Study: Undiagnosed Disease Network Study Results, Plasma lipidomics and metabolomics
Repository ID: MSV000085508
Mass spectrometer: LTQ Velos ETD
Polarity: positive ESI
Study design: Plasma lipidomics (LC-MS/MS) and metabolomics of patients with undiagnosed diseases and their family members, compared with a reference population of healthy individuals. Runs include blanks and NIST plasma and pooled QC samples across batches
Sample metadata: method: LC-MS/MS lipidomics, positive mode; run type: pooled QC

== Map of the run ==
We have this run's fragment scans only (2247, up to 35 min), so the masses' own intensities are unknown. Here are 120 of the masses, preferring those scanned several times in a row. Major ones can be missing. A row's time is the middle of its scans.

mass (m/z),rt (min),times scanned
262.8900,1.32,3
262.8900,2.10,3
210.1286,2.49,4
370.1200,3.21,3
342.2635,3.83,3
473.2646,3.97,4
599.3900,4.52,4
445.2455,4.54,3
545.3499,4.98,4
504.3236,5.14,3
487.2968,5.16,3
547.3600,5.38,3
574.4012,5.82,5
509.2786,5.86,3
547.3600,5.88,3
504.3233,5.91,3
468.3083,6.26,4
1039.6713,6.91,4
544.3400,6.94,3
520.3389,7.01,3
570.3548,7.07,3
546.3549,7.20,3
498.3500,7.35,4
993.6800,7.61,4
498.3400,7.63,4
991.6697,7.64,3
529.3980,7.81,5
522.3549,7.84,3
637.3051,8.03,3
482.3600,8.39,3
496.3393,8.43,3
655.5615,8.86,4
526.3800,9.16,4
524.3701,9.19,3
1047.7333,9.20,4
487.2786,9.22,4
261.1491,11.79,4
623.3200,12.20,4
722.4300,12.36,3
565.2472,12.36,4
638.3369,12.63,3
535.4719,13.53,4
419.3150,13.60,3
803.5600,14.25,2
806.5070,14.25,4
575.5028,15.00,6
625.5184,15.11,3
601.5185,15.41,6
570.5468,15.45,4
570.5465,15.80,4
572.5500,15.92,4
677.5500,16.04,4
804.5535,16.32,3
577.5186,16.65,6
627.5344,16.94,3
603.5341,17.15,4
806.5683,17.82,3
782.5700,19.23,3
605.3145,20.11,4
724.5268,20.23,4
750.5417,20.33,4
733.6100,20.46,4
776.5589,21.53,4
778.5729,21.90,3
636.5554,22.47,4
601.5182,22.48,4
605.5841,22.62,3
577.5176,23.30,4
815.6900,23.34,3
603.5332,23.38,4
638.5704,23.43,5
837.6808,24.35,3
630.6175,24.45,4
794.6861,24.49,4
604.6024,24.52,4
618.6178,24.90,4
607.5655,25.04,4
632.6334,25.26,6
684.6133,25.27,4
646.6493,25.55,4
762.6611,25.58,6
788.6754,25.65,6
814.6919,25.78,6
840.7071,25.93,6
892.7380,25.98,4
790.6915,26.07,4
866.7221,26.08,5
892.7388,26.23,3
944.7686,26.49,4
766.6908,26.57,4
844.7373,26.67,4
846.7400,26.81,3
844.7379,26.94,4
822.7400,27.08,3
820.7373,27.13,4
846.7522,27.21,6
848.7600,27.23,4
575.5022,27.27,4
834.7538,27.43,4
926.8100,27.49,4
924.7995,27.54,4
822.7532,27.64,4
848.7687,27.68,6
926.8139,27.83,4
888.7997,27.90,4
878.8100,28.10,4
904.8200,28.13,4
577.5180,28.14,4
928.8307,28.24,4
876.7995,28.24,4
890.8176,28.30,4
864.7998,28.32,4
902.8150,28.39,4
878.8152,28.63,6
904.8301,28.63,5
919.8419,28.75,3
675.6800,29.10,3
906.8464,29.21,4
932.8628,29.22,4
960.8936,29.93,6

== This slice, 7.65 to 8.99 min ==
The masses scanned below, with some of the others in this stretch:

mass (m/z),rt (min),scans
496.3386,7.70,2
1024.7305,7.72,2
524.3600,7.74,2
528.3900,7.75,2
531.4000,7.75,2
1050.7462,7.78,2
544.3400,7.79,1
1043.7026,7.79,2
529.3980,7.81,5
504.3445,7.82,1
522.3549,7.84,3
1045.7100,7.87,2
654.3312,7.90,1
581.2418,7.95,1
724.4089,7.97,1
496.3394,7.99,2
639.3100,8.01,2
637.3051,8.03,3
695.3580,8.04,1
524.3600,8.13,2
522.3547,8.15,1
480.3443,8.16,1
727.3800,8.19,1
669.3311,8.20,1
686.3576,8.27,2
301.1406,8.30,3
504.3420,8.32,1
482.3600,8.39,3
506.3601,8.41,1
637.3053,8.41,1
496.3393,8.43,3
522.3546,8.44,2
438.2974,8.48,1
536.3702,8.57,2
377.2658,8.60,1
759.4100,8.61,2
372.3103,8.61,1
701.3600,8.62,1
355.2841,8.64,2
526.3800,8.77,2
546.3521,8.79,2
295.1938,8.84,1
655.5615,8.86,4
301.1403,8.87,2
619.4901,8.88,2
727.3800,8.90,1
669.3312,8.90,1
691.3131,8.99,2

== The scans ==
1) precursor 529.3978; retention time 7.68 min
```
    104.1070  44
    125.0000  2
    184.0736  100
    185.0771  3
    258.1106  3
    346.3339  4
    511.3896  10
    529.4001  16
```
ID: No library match. Ranked ion formulas (unconfirmed): C32H53N2O4+ 0.55; C25H58N2O7P+ 0.44. If C32H53N2O4+: assigned ions: 511.3896 C32H51N2O3+, 104.1070 C5H14NO+.

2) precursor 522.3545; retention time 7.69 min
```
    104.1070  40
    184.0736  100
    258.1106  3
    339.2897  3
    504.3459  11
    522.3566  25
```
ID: LPC 18:1, C26H52NO7P, [M+H]+; lysophosphatidylcholine by its class-specific fragments.
Assigned peaks:
522.3566 C26H53NO7P+ (precursor)
504.3459 C26H51NO6P+
184.0736 C5H15NO4P+
104.1070 C5H14NO+

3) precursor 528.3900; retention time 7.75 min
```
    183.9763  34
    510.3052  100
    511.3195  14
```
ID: Tentative composition C29H54NO7+. A better scan would help confirm this. Some main peaks are unassigned, so the spectrum may be mixed.

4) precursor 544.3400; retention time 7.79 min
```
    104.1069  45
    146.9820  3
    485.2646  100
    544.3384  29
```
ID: Probably LPC 20:4, C28H50NO7P, as [M+H]+.
Assigned peaks:
544.3384 C28H51NO7P+ (precursor)
485.2646 C25H42O7P+
104.1069 C5H14NO+

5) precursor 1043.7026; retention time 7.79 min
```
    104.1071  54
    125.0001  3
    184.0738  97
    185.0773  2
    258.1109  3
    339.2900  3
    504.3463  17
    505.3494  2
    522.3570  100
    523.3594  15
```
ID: Appears at about the same time as scan 2, and together they fit one molecule, C26H52NO7P, as [M+H]+ there and [2M+H]+ here. So this ion is probably C52H105N2O14P2+.
Assigned peaks:
184.0738 C5H15NO4P+
104.1071 C5H14NO+

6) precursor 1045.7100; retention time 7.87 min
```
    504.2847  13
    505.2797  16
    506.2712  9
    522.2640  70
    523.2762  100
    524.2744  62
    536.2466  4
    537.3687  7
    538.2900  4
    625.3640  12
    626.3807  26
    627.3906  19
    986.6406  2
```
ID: The ion is C52H105N2O14P2+. What was isolated is the M+2 isotope of that ion.

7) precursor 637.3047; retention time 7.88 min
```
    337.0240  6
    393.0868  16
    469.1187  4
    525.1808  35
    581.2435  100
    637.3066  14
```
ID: Tentative composition C33H51O8P2+. Another ion of the same compound would help confirm this.
Assigned peaks:
637.3066 C33H51O8P2+ (precursor)
581.2435 C29H43O8P2+
525.1808 C25H35O8P2+
393.0868 C15H23O8P2+
337.0240 C11H15O8P2+

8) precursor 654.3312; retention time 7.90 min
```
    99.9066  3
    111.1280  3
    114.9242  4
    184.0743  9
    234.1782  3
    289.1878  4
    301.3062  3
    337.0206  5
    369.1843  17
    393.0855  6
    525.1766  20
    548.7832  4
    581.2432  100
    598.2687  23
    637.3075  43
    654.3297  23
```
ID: Tentative composition C33H54NO8P2+.
Assigned peaks:
654.3297 C33H54NO8P2+ (precursor)
637.3075 C33H51O8P2+
598.2687 C29H46NO8P2+
581.2432 C29H43O8P2+
393.0855 C15H23O8P2+
369.1843 C19H30O5P+
184.0743 C5H15NO4P+

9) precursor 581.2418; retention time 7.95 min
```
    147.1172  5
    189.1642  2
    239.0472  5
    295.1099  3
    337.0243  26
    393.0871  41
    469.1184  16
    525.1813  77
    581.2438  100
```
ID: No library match. Ranked ion formulas (unconfirmed): C29H43O8P2+ 0.20. Neutral losses: C4H8 to 525.1813. Small ions: 147.1172 C11H15+.

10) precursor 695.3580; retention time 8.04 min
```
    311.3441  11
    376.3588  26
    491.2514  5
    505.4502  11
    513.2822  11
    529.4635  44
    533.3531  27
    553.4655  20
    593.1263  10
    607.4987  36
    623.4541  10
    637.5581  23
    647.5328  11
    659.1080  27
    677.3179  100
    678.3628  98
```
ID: Tentative composition C35H57N2O8P2+. Another ion of the same compound would help confirm this. Some main peaks are unassigned, so the spectrum may be mixed.

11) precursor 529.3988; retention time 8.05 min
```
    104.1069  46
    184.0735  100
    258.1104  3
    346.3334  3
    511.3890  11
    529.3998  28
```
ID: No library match. Ranked ion formulas (unconfirmed): C25H58N2O7P+ 0.17. Neutral losses: H2O to 511.3890. Small ions: 104.1069 C5H14NO+. Commonly read as 104.1069 (choline), though other structures fit.

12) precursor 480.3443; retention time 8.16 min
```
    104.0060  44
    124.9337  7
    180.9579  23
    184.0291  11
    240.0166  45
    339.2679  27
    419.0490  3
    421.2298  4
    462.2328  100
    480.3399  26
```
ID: Tentative composition C24H51NO6P+. A better scan would help confirm this. Some main peaks are unassigned, so the spectrum may be mixed.

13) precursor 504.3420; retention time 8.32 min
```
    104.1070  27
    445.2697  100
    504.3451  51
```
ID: A weak lead: LPC O-16:0, C24H52NO6P, [M+Na]+.
Assigned peaks:
504.3451 C24H52NNaO6P+ (precursor)
445.2697 C21H43NaO6P+
104.1070 C5H14NO+

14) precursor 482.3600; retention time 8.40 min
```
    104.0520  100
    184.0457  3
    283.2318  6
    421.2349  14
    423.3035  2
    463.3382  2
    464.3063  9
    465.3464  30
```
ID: Comes out with scan 13, and the two masses fit one molecule, C24H52NO6P, as [M+Na]+ there and [M+H]+ here. That would make the ion C24H53NO6P+.

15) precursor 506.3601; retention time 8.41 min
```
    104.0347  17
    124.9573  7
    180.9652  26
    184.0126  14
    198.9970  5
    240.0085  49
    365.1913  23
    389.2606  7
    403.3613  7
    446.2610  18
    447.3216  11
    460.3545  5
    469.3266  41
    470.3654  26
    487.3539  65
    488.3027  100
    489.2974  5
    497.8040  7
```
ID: Tentative composition C26H53NO6P+. Some main peaks are unassigned, so the spectrum may be mixed.

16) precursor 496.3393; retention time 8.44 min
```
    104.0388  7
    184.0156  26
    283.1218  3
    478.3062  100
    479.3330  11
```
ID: The ion is C24H51NO7P+. A better scan would help confirm this.
Assigned peaks:
184.0156 C7H7NO3P+

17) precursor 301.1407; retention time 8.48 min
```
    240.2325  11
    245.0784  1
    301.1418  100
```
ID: The ion is C16H22NaO4+. Another ion of the same compound would help confirm this.

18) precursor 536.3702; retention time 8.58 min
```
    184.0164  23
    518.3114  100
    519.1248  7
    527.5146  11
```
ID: The ion is C27H55NO7P+. A better scan would help confirm this. Some main peaks are unassigned, so the spectrum may be mixed.

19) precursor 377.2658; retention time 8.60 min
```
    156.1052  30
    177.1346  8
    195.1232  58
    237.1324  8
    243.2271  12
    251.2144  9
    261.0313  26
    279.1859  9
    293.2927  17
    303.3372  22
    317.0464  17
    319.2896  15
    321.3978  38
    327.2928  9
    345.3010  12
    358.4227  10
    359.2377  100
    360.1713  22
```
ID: Tentative composition C21H38NaO4+. Another ion of the same compound would help confirm this. Some main peaks are unassigned, so the spectrum may be mixed.

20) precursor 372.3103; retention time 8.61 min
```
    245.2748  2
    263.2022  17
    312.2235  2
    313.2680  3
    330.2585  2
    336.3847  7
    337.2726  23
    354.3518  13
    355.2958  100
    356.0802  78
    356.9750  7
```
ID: Tentative composition C21H42NO4+. Some main peaks are unassigned, so the spectrum may be mixed.

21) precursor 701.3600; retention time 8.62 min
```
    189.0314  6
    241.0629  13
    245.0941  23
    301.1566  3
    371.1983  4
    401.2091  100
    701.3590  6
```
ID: Tentative composition C35H59O10P2+.
Assigned peaks:
701.3590 C35H59O10P2+ (precursor)
401.2091 C20H34O6P+
245.0941 C11H18O4P+
241.0629 C11H14O4P+
189.0314 C7H10O4P+

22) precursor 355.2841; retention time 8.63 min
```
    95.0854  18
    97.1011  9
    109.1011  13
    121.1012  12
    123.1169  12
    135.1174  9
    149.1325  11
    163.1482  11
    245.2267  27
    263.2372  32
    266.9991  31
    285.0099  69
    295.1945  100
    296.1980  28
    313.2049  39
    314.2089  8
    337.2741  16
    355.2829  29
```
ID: The ion is C21H39O4+.

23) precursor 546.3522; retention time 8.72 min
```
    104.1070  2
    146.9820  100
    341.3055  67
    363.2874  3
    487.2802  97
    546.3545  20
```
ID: Probably LPC 18:0, C26H54NO7P, as [M+Na]+.
Assigned peaks:
546.3545 C26H54NNaO7P+ (precursor)
487.2802 C23H45NaO7P+
341.3055 C21H41O3+
146.9820 C2H5NaO4P+

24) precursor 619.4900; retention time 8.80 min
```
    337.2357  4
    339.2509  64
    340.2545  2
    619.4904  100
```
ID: Tentative composition C36H68NaO6+.
Assigned peaks:
619.4904 C36H68NaO6+ (precursor)
339.2509 C18H36NaO4+
337.2357 C18H34NaO4+

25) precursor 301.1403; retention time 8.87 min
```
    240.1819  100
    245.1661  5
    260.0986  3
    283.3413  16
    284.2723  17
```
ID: Tentative composition C16H22NaO4+. A better scan would help confirm this. Some main peaks are unassigned, so the spectrum may be mixed.

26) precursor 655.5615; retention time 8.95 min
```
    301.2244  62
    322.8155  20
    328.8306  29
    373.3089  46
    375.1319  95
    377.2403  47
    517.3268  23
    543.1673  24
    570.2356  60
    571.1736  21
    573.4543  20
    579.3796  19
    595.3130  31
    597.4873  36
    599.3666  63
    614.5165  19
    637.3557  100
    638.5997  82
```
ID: Tentative composition C38H75N2O6+. A better scan would help confirm this.

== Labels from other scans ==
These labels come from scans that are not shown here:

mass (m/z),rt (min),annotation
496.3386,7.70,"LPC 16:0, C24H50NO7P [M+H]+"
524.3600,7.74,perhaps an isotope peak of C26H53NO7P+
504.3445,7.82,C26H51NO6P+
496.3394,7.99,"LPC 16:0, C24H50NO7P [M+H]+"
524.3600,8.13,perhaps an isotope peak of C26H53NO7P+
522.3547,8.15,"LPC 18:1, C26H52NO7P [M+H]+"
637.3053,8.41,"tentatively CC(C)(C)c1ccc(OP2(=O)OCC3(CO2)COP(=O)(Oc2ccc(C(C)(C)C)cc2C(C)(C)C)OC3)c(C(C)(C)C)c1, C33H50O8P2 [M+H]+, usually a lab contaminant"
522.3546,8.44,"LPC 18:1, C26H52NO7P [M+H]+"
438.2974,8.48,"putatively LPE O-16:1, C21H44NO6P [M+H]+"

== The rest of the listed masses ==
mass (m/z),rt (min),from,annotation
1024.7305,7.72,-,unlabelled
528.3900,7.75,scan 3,tentatively C29H54NO7+ (the spectrum may be mixed)
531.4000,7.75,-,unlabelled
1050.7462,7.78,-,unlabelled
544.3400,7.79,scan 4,"likely LPC 20:4, C28H50NO7P [M+H]+"
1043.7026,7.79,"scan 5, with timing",probably [2M+H]+ of the molecule that gives 522.3549 (LPC 18:1)
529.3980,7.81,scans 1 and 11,unlabelled
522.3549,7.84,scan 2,"LPC 18:1, C26H52NO7P [M+H]+"
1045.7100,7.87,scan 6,perhaps an isotope peak of C52H105N2O14P2+
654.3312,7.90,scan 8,tentatively C33H54NO8P2+
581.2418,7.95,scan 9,unlabelled
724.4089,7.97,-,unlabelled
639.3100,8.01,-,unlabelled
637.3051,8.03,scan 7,tentatively C33H51O8P2+
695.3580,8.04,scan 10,tentatively C35H57N2O8P2+ (the spectrum may be mixed)
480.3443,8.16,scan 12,tentatively C24H51NO6P+ (the spectrum may be mixed)
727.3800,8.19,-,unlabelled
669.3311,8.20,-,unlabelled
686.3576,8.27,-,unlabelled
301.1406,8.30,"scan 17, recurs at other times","probably C16H22NaO4+ (perhaps background, or a peak's tail)"
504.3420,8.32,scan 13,"tentatively LPC O-16:0, C24H52NO6P [M+Na]+"
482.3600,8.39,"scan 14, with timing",probably [M+H]+ of the molecule that gives 504.3420 (tentatively LPC O-16:0)
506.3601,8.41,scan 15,tentatively C26H53NO6P+ (the spectrum may be mixed)
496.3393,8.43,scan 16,probably C24H51NO7P+
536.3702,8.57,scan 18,probably C27H55NO7P+ (the spectrum may be mixed)
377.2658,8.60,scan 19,tentatively C21H38NaO4+ (the spectrum may be mixed)
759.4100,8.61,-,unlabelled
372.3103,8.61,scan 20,tentatively C21H42NO4+ (the spectrum may be mixed)
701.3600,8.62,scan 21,tentatively C35H59O10P2+
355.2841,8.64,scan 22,probably C21H39O4+
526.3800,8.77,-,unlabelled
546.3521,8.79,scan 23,"likely LPC 18:0, C26H54NO7P [M+Na]+"
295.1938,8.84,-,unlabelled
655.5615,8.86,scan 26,tentatively C38H75N2O6+
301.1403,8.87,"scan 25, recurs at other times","tentatively C16H22NaO4+ (the spectrum may be mixed) (perhaps background, or a peak's tail)"
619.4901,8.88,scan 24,tentatively C36H68NaO6+
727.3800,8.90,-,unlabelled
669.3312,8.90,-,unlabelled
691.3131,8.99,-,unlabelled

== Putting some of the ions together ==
- At 7.84 min, 2 masses probably come from one molecule, LPC 18:1 (C26H52NO7P): 522.3549 [M+H]+ and 1043.7026 [2M+H]+.
- At 8.32 min, 2 masses probably come from one molecule, tentatively LPC O-16:0 (C24H52NO6P): 504.3420 [M+Na]+ and 482.3600 [M+H]+.